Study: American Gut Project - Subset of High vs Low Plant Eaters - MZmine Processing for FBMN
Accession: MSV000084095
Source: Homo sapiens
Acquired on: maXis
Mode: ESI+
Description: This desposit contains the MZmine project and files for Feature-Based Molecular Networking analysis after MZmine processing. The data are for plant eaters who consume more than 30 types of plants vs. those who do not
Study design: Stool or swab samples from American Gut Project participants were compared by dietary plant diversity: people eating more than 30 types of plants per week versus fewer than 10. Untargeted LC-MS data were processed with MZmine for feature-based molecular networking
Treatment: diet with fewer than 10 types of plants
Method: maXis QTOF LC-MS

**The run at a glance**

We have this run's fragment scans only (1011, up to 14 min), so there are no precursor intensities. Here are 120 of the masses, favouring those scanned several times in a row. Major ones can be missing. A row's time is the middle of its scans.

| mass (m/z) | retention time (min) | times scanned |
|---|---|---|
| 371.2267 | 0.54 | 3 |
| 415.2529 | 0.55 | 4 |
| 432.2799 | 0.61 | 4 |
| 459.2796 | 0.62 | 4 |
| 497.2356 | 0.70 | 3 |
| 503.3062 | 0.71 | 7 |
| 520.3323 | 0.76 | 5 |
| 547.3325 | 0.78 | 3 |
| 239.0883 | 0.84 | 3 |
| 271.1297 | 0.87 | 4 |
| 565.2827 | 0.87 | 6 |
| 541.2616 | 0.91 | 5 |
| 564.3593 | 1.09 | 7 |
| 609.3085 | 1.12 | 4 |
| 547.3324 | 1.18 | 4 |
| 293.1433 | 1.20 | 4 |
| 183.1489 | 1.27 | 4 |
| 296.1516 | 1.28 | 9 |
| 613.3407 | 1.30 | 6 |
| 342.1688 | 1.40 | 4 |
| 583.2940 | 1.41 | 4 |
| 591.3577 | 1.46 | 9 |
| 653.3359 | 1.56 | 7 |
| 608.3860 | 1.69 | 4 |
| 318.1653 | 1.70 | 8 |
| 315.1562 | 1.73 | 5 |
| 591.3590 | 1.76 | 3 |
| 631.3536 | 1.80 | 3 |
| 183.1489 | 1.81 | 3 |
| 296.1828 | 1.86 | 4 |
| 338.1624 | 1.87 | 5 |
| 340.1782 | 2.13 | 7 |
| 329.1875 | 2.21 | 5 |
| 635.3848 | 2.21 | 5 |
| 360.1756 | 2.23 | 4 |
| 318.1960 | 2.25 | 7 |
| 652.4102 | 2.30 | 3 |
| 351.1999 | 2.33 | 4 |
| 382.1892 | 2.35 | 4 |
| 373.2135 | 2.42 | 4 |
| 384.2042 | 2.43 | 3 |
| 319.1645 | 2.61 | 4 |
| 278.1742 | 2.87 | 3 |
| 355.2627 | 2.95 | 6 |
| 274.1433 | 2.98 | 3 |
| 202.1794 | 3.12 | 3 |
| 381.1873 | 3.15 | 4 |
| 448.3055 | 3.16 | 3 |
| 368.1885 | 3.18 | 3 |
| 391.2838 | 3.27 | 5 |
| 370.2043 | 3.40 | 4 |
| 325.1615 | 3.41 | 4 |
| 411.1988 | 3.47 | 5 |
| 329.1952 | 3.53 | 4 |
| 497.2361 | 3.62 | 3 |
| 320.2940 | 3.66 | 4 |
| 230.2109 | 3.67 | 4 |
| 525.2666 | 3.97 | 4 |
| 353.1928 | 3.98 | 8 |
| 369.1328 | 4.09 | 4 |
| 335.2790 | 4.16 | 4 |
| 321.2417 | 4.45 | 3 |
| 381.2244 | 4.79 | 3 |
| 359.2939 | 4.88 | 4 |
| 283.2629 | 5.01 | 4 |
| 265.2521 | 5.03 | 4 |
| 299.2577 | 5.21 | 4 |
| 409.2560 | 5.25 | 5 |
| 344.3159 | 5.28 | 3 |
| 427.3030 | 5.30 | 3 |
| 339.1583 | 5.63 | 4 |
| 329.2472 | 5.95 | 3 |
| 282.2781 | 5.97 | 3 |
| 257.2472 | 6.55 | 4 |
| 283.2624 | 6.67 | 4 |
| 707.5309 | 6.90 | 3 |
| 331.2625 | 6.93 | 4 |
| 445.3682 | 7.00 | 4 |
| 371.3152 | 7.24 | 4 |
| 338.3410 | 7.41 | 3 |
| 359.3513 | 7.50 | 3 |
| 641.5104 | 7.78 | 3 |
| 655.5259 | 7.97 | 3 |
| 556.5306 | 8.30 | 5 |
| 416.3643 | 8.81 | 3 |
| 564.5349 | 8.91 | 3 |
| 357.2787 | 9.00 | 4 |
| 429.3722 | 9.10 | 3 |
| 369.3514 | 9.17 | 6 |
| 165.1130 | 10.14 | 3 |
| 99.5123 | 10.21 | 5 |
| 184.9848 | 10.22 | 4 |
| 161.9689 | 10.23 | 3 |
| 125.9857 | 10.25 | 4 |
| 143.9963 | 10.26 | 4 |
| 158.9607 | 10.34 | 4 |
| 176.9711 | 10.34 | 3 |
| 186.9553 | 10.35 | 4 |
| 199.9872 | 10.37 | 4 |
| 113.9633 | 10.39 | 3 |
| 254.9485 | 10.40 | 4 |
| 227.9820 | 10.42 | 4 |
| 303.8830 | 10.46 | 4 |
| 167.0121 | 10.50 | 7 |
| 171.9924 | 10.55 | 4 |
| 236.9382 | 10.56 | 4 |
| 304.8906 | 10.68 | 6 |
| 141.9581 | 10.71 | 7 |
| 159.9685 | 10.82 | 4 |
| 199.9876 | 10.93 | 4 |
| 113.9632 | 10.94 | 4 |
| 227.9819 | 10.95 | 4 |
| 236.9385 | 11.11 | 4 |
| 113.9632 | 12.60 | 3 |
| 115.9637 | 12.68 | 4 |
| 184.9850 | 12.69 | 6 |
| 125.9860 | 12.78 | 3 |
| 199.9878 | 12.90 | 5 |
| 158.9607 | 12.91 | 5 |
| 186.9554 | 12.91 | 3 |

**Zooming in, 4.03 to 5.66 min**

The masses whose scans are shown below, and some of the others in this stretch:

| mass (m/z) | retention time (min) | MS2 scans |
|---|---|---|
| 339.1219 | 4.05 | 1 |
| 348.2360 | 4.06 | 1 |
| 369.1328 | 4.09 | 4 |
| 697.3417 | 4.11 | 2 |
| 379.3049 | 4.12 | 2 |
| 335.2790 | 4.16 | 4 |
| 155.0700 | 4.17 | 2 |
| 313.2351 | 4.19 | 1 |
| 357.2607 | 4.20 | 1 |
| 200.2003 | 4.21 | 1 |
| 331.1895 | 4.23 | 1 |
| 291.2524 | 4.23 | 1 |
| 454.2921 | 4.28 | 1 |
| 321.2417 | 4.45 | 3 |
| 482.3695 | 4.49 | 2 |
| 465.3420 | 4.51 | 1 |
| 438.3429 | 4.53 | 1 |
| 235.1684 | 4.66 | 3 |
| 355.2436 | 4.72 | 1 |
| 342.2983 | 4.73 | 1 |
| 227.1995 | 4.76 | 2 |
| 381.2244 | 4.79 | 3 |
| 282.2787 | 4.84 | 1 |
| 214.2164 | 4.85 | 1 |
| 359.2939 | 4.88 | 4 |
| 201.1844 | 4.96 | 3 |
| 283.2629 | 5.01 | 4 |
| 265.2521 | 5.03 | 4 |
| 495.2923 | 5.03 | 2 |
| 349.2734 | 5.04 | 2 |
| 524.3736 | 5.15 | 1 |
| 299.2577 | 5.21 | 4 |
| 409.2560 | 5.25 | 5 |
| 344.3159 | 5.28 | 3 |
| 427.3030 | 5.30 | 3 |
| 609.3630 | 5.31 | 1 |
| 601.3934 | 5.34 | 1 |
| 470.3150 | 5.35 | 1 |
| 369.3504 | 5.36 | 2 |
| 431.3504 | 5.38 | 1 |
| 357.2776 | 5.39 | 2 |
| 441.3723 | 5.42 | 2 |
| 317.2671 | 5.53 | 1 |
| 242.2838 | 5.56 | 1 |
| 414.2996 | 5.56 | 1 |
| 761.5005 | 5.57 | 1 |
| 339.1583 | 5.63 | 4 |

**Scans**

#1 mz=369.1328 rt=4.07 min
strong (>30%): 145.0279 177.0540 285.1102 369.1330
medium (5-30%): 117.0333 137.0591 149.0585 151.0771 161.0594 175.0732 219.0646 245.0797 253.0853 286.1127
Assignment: C21H20O6, seen as [M+H]+. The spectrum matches curcumin, COc1cc(C=CC(=O)CC(=O)C=Cc2ccc(O)c(OC)c2)ccc1O (MSI level 2). Ambiguous: COc1cc(C=CC(=O)C=C(O)C=Cc2ccc(O)c(OC)c2)ccc1O fits too. Compound class: Diarylheptanoids.
Annotated peaks:
117.0333 = C8H5O+
137.0591 = C8H9O2+
145.0279 = C9H5O2+
149.0585 = C9H9O2+
161.0594 = C10H9O2+
177.0540 = C10H9O3+
219.0646 = C12H11O4+
245.0797 = C14H13O4+
253.0853 = C16H13O3+
285.1102 = C17H17O4+ (loss of C4H4O2)
369.1330 = C21H21O6+ (precursor)

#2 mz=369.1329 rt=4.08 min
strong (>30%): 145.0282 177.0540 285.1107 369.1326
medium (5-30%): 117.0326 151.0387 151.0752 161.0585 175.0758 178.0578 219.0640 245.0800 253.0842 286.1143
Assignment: [M+H]+ of curcumin (C21H20O6); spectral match. COc1cc(C=CC(=O)CC(=O)C=Cc2ccc(O)c(OC)c2)ccc1O Ambiguous: COc1cc(C=CC(=O)C=C(O)C=Cc2ccc(O)c(OC)c2)ccc1O fits too. Belongs to Phenylpropanoids and polyketides / Diarylheptanoids.
Annotated peaks:
117.0326 = C8H5O+
145.0282 = C9H5O2+
151.0387 = C8H7O3+
151.0752 = C9H11O2+
161.0585 = C10H9O2+
177.0540 = C10H9O3+
219.0640 = C12H11O4+
245.0800 = C14H13O4+
253.0842 = C16H13O3+
285.1107 = C17H17O4+ (loss of C4H4O2)
369.1326 = C21H21O6+ (precursor)

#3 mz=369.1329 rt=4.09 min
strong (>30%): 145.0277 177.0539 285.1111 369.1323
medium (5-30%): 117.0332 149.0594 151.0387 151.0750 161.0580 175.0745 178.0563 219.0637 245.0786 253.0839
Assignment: C21H20O6, seen as [M+H]+. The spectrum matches curcumin, COc1cc(C=CC(=O)CC(=O)C=Cc2ccc(O)c(OC)c2)ccc1O (MSI level 2). Could also be COc1cc(C=CC(=O)C=C(O)C=Cc2ccc(O)c(OC)c2)ccc1O.
Annotated peaks:
117.0332 = C8H5O+
145.0277 = C9H5O2+
149.0594 = C9H9O2+
151.0387 = C8H7O3+
151.0750 = C9H11O2+
175.0745 = C11H11O2+
177.0539 = C10H9O3+
219.0637 = C12H11O4+
253.0839 = C16H13O3+
285.1111 = C17H17O4+ (loss of C4H4O2)
369.1323 = C21H21O6+ (precursor)

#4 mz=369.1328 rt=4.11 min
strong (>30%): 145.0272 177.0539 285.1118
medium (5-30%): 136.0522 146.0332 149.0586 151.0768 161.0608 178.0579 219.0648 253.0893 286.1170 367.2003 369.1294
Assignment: Unassigned.

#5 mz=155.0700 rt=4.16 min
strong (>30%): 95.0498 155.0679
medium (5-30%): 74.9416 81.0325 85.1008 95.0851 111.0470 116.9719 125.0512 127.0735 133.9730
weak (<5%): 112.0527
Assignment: Losses from the precursor: C2H4O2 to 95.0498. Small ions: 95.0851 C7H11+.

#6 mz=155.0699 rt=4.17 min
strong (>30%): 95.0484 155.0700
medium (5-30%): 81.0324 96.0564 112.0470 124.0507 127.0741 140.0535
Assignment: Ion C8H11O3+, likely [M+H]+ of C8H10O3; structure open.
Annotated peaks:
81.0324 = C5H5O+ (loss of C3H6O2)
95.0484 = C6H7O+ (loss of C2H4O2)
124.0507 = C7H8O2+•
127.0741 = C7H11O2+ (loss of CO)
155.0700 = C8H11O3+ (precursor)
Candidates for C8H10O3 [M+H]+, with the chance of each:
3,5-dimethoxyphenol, COc1cc(O)cc(OC)c1 (18%)
other (82%)

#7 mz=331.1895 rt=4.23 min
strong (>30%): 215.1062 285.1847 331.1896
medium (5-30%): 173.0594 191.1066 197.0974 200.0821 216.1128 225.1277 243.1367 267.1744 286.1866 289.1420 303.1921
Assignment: [M+H]+, C20H26O4, CC(C)c1cc2c(c(O)c1O)C13CCCC(C)(C)C1CC2OC3=O, carnosol [level 2]. Belongs to Lipids and lipid-like molecules > Prenol lipids.
Annotated peaks:
173.0594 = C11H9O2+
191.1066 = C12H15O2+
215.1062 = C14H15O2+
243.1367 = C16H19O2+ (loss of C4H8O2)
267.1744 = C19H23O+ (loss of CH2O2 + H2O)
285.1847 = C19H25O2+ (loss of CH2O2)
289.1420 = C17H21O4+ (loss of C3H6)
331.1896 = C20H27O4+ (precursor)

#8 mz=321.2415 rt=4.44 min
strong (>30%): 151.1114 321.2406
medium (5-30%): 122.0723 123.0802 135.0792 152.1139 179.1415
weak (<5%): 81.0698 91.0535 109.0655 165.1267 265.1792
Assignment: Ion formula C20H33O3+; adduct and structure open.
Annotated peaks:
122.0723 = C8H10O+•
123.0802 = C8H11O+
135.0792 = C9H11O+
151.1114 = C10H15O+
179.1415 = C12H19O+
265.1792 = C16H25O3+ (loss of C4H8)
321.2406 = C20H33O3+ (precursor)

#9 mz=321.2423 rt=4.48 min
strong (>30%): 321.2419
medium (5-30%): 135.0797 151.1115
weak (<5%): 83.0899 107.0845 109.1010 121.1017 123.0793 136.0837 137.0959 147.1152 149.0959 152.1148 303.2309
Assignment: Ion formula C20H33O3+; adduct and structure open.
Annotated peaks:
107.0845 = C8H11+
109.1010 = C8H13+
123.0793 = C8H11O+
135.0797 = C9H11O+
137.0959 = C9H13O+
149.0959 = C10H13O+
151.1115 = C10H15O+
303.2309 = C20H31O2+ (loss of H2O)
321.2419 = C20H33O3+ (precursor)

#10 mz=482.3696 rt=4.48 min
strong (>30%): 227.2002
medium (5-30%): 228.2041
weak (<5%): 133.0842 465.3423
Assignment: [M+NH4]+ of C24H48O8; probably CCCCCCCCCCCC(=O)OCCOCCOCCOCCOCCOCCO or a near isomer.
Annotated peaks:
227.2002 = C14H27O2+
465.3423 = C24H49O8+ (loss of NH3)

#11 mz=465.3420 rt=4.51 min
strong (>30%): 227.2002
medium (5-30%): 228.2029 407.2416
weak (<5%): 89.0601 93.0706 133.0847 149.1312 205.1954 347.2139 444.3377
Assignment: Appears at about the same time as scan 10, and together they fit one molecule, C24H48O8, as [M+NH4]+ there and [M+H]+ here. That would make the ion C24H49O8+.
Annotated peaks:
89.0601 = C4H9O2+
227.2002 = C14H27O2+

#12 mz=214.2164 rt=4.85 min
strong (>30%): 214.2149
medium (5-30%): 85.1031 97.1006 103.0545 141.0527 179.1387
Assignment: Ion formula probably C13H28NO+.

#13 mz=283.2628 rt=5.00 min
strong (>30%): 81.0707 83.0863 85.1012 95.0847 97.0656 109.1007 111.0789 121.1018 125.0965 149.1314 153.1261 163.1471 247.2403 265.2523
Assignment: Ion formula C18H35O2+; adduct and structure open.
Annotated peaks:
85.1012 = C6H13+
95.0847 = C7H11+
109.1007 = C8H13+
125.0965 = C8H13O+
149.1314 = C11H17+
153.1261 = C10H17O+
247.2403 = C18H31+ (loss of 2 H2O)
265.2523 = C18H33O+ (loss of H2O)

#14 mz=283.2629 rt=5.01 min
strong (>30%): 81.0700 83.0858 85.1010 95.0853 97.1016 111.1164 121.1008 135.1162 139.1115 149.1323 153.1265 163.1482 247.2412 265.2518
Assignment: Ion formula C18H35O2+; adduct and structure open.
Annotated peaks:
81.0700 = C6H9+
83.0858 = C6H11+
85.1010 = C6H13+
95.0853 = C7H11+
97.1016 = C7H13+
111.1164 = C8H15+
121.1008 = C9H13+
135.1162 = C10H15+
139.1115 = C9H15O+
149.1323 = C11H17+
153.1265 = C10H17O+
247.2412 = C18H31+ (loss of 2 H2O)
265.2518 = C18H33O+ (loss of H2O)

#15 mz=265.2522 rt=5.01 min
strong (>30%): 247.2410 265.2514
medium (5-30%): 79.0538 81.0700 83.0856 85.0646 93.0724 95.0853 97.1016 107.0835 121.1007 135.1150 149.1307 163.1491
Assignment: Ion formula C18H33O+; adduct and structure open.
Annotated peaks:
79.0538 = C6H7+
81.0700 = C6H9+
83.0856 = C6H11+
85.0646 = C5H9O+
95.0853 = C7H11+
97.1016 = C7H13+
121.1007 = C9H13+
247.2410 = C18H31+ (loss of H2O)
265.2514 = C18H33O+ (precursor)

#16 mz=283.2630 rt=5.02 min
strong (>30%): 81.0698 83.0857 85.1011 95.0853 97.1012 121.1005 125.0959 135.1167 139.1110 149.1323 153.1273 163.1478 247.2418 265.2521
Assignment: Ion formula C18H35O2+; adduct and structure open.
Annotated peaks:
81.0698 = C6H9+
83.0857 = C6H11+
85.1011 = C6H13+
95.0853 = C7H11+
97.1012 = C7H13+
121.1005 = C9H13+
125.0959 = C8H13O+
135.1167 = C10H15+
139.1110 = C9H15O+
149.1323 = C11H17+
153.1273 = C10H17O+
247.2418 = C18H31+ (loss of 2 H2O)
265.2521 = C18H33O+ (loss of H2O)

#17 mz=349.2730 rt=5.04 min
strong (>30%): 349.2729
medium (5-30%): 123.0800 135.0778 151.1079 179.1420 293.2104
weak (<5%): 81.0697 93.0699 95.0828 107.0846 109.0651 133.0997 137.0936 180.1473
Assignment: Ion formula C22H37O3+; adduct and structure open.
Annotated peaks:
81.0697 = C6H9+
93.0699 = C7H9+
107.0846 = C8H11+
109.0651 = C7H9O+
123.0800 = C8H11O+
133.0997 = C10H13+
179.1420 = C12H19O+
293.2104 = C18H29O3+ (loss of C4H8)
349.2729 = C22H37O3+ (precursor)

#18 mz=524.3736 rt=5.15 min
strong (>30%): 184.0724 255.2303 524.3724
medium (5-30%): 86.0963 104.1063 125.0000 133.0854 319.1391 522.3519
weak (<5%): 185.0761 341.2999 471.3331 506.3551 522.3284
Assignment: Small ions: 133.0854 C6H13O3+, 104.1063 C5H14NO+, 86.0963 C5H12N+. Possible markers: 104.1063 (choline).

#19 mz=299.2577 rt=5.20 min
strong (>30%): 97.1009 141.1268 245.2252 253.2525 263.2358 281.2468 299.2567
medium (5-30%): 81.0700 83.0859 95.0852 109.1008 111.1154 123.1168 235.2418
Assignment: Ion formula C18H35O3+; adduct and structure open. Likely class: Fatty Acyls.
Annotated peaks:
81.0700 = C6H9+
83.0859 = C6H11+
95.0852 = C7H11+
97.1009 = C7H13+
109.1008 = C8H13+
123.1168 = C9H15+
141.1268 = C9H17O+
235.2418 = C17H31+ (loss of CH2O2 + H2O)
245.2252 = C18H29+ (loss of 3 H2O)
253.2525 = C17H33O+ (loss of CH2O2)
263.2358 = C18H31O+ (loss of 2 H2O)
281.2468 = C18H33O2+ (loss of H2O)
299.2567 = C18H35O3+ (precursor)

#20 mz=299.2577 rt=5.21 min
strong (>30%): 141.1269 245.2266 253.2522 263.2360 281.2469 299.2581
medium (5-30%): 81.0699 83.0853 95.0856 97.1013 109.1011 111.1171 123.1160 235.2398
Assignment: Ion formula C18H35O3+; adduct and structure open. Likely class: Fatty Acyls.
Annotated peaks:
81.0699 = C6H9+
83.0853 = C6H11+
95.0856 = C7H11+
97.1013 = C7H13+
109.1011 = C8H13+
111.1171 = C8H15+
123.1160 = C9H15+
141.1269 = C9H17O+
253.2522 = C17H33O+ (loss of CH2O2)
263.2360 = C18H31O+ (loss of 2 H2O)
281.2469 = C18H33O2+ (loss of H2O)
299.2581 = C18H35O3+ (precursor)

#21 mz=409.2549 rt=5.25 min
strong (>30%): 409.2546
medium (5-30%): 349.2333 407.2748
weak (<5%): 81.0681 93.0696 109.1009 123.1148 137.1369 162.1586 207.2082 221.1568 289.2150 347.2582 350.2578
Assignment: Ion C21H38NaO6+, likely [M+Na]+ of C21H38O6; structure open.
Annotated peaks:
93.0696 = C7H9+
109.1009 = C8H13+
289.2150 = C19H29O2+
349.2333 = C19H34NaO4+ (loss of C2H4O2)
409.2546 = C21H38NaO6+ (precursor)

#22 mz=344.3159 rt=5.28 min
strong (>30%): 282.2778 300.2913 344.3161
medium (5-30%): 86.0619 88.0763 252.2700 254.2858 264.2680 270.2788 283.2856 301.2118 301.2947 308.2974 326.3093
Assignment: Ion formula C20H42NO3+; adduct and structure open. A better scan would help confirm this.

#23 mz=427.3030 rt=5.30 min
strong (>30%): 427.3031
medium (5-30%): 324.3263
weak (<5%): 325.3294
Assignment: Ion formula probably C22H44NaO6+. This ion alone may not settle the call.

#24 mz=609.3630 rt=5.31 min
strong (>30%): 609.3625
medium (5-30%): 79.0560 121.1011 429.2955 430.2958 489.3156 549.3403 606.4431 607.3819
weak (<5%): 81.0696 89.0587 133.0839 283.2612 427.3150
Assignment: Losses from the precursor: C2H4O2 to 549.3403. Small ions: 121.1011 C9H13+, 89.0587 C4H9O2+, 81.0696 C6H9+. Possible markers: 89.0587 (polyethylene glycol unit).

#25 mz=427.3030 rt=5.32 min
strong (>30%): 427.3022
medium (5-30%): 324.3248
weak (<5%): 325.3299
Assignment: Ion formula probably C22H44NaO6+. This ion alone may not settle the call.

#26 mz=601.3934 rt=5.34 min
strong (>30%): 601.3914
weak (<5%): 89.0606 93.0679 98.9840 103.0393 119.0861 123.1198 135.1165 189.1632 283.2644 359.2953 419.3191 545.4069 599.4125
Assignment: Small ions: 135.1165 C10H15+, 103.0393 C4H7O3+.

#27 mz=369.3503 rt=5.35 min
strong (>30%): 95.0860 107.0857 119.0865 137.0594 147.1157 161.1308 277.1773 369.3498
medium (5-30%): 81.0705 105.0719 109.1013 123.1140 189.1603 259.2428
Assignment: Ion formula probably C27H45+. Much of the strong signal is not assigned to this ion.

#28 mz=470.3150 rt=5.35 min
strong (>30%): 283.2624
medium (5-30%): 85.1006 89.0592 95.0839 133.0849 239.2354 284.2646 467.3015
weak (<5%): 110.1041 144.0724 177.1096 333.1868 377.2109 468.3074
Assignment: Small ions: 89.0592 C4H9O2+, 85.1006 C6H13+.

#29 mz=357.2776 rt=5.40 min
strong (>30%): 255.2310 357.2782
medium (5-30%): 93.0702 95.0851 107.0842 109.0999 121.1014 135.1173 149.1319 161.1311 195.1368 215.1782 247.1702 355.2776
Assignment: Ion formula C24H37O2+; adduct and structure open. Likely class: Steroids and steroid derivatives.
Annotated peaks:
93.0702 = C7H9+
95.0851 = C7H11+
107.0842 = C8H11+
109.0999 = C8H13+
121.1014 = C9H13+
149.1319 = C11H17+
161.1311 = C12H17+
195.1368 = C12H19O2+
215.1782 = C16H23+
255.2310 = C16H31O2+
357.2782 = C24H37O2+ (precursor)

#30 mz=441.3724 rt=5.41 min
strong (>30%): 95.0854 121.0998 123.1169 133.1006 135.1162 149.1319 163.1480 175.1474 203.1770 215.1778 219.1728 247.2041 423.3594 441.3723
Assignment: Ion formula C30H49O2+; adduct and structure open.
Annotated peaks:
95.0854 = C7H11+
121.0998 = C9H13+
123.1169 = C9H15+
133.1006 = C10H13+
135.1162 = C10H15+
149.1319 = C11H17+
163.1480 = C12H19+
175.1474 = C13H19+
215.1778 = C16H23+
219.1728 = C15H23O+
247.2041 = C17H27O+
423.3594 = C30H47O+ (loss of H2O)
441.3723 = C30H49O2+ (precursor)

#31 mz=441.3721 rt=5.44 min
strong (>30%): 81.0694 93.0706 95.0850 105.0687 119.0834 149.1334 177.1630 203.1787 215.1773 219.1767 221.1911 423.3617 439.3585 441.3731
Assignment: Ion formula C30H49O2+; adduct and structure open.

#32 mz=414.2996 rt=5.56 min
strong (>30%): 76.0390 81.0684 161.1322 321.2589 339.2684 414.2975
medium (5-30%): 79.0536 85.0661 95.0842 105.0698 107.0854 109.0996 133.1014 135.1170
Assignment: Ion formula C26H40NO3+; adduct and structure open. Likely class: Steroids and steroid derivatives.
Annotated peaks:
76.0390 = C2H6NO2+
79.0536 = C6H7+
95.0842 = C7H11+
105.0698 = C8H9+
107.0854 = C8H11+
133.1014 = C10H13+
135.1170 = C10H15+
161.1322 = C12H17+
339.2684 = C24H35O+ (loss of C2H5NO2)
414.2975 = C26H40NO3+ (precursor)
Candidates, with the chance of each:
CC(CCC(=O)NCC(=O)O)C1CCC2C3CC=C4CC(O)CCC4(C)C3CCC12C as [M+H-H2O]+ (17%)
Glycohyodeoxycholic acid, CC(CCC(=O)NCC(=O)O)C1CCC2C3CC(O)C4CC(O)CCC4(C)C3CCC12C as [M+H-2H2O]+ (9%)
Glycoursodeoxycholic acid, CC(CCC(=O)NCC(=O)O)C1CCC2C3C(O)CC4CC(O)CCC4(C)C3CCC12C as [M+H-2H2O]+ (6%)
glycodeoxycholic acid, CC(CCC(=O)NCC(=O)O)C1CCC2C3CCC4CC(O)CCC4(C)C3CC(O)C12C as [M+H-2H2O]+ (4%)
other (64%)

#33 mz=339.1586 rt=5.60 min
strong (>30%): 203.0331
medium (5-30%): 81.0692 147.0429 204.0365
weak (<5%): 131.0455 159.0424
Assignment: Putatively Bergamottin (C21H22O4, [M+H]+): CC(C)=CCCC(C)=CCOc1c2ccoc2cc2oc(=O)ccc12. Class: Prenol lipids.
Annotated peaks:
81.0692 = C6H9+
147.0429 = C9H7O2+
203.0331 = C11H7O4+ from *Oc1c2ccoc2cc2oc(=O)ccc12

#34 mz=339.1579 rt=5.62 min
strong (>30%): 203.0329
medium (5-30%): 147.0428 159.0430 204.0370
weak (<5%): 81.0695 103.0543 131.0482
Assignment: Bergamottin, C21H22O4, [M+H]+, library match (level 2). SMILES CC(C)=CCCC(C)=CCOc1c2ccoc2cc2oc(=O)ccc12.
Annotated peaks:
81.0695 = C6H9+
103.0543 = C8H7+
131.0482 = C9H7O+
147.0428 = C9H7O2+
159.0430 = C10H7O2+
203.0329 = C11H7O4+ from *Oc1c2ccoc2cc2oc(=O)ccc12

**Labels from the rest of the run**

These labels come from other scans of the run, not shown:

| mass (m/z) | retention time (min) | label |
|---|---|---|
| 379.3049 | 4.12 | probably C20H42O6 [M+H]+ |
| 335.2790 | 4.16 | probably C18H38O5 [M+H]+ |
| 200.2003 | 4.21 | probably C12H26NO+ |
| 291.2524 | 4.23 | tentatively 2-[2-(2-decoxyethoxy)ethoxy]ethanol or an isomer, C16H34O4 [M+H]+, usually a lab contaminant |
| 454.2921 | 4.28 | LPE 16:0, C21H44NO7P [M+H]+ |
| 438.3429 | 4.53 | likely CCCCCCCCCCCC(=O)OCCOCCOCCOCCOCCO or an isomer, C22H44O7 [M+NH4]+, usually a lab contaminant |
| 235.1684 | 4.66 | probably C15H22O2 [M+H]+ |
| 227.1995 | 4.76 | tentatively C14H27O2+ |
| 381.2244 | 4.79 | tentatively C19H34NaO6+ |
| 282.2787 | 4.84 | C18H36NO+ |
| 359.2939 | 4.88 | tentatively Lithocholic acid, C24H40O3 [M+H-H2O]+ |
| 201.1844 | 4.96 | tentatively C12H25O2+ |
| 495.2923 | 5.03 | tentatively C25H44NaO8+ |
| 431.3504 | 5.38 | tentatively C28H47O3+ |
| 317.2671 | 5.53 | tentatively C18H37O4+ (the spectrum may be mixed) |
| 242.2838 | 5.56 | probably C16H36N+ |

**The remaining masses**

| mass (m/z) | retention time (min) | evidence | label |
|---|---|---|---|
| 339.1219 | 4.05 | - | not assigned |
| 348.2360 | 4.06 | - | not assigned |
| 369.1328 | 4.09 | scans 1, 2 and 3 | putatively curcumin or an isomer, C21H20O6 [M+H]+ |
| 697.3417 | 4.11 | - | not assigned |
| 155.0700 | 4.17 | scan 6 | probably C8H10O3 [M+H]+ |
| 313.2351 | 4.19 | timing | probably [M+Na]+ of the molecule that gives 291.2524 (tentatively 2-[2-(2-decoxyethoxy)ethoxy]ethanol or an isomer), usually a lab contaminant |
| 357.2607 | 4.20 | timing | probably [M+Na]+ of the molecule that gives 335.2790 (C18H38O5) |
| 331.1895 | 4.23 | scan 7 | putatively carnosol, C20H26O4 [M+H]+ |
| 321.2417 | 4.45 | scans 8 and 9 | C20H33O3+ |
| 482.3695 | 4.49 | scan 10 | likely CCCCCCCCCCCC(=O)OCCOCCOCCOCCOCCOCCO or an isomer, C24H48O8 [M+NH4]+, usually a lab contaminant |
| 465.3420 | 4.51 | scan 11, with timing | probably [M+H]+ of the molecule that gives 482.3695 (likely CCCCCCCCCCCC(=O)OCCOCCOCCOCCOCCOCCO or an isomer), usually a lab contaminant |
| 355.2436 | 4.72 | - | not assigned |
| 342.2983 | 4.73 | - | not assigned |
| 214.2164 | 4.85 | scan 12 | tentatively C13H28NO+ |
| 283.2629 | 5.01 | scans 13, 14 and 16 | C18H35O2+ |
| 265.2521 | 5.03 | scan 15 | C18H33O+ |
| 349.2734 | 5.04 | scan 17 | C22H37O3+ |
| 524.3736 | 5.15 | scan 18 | not assigned |
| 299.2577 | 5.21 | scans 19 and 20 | C18H35O3+ |
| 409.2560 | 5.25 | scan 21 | probably C21H38O6 [M+Na]+ |
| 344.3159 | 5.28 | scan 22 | probably C20H42NO3+ |
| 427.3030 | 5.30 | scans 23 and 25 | tentatively C22H44NaO6+ |
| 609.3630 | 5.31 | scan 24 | not assigned |
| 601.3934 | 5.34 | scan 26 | not assigned |
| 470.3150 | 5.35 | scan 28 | not assigned |
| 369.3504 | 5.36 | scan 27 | tentatively C27H45+ (the spectrum may be mixed) |
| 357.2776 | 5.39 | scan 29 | C24H37O2+ |
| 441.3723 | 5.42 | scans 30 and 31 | C30H49O2+ |
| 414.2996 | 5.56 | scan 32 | C26H40NO3+ |
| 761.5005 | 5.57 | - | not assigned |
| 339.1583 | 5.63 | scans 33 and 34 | putatively Bergamottin, C21H22O4 [M+H]+ |

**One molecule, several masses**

- At 4.16 min, 2 masses probably come from one molecule, C18H38O5: 335.2790 [M+H]+ and 357.2607 [M+Na]+.
- At 4.23 min, 2 masses probably come from one molecule, tentatively 2-[2-(2-decoxyethoxy)ethoxy]ethanol or an isomer (C16H34O4), usually a lab contaminant: 291.2524 [M+H]+ and 313.2351 [M+Na]+.
- At 4.49 min, 2 masses probably come from one molecule, likely CCCCCCCCCCCC(=O)OCCOCCOCCOCCOCCOCCO or an isomer (C24H48O8), usually a lab contaminant: 482.3695 [M+NH4]+ and 465.3420 [M+H]+.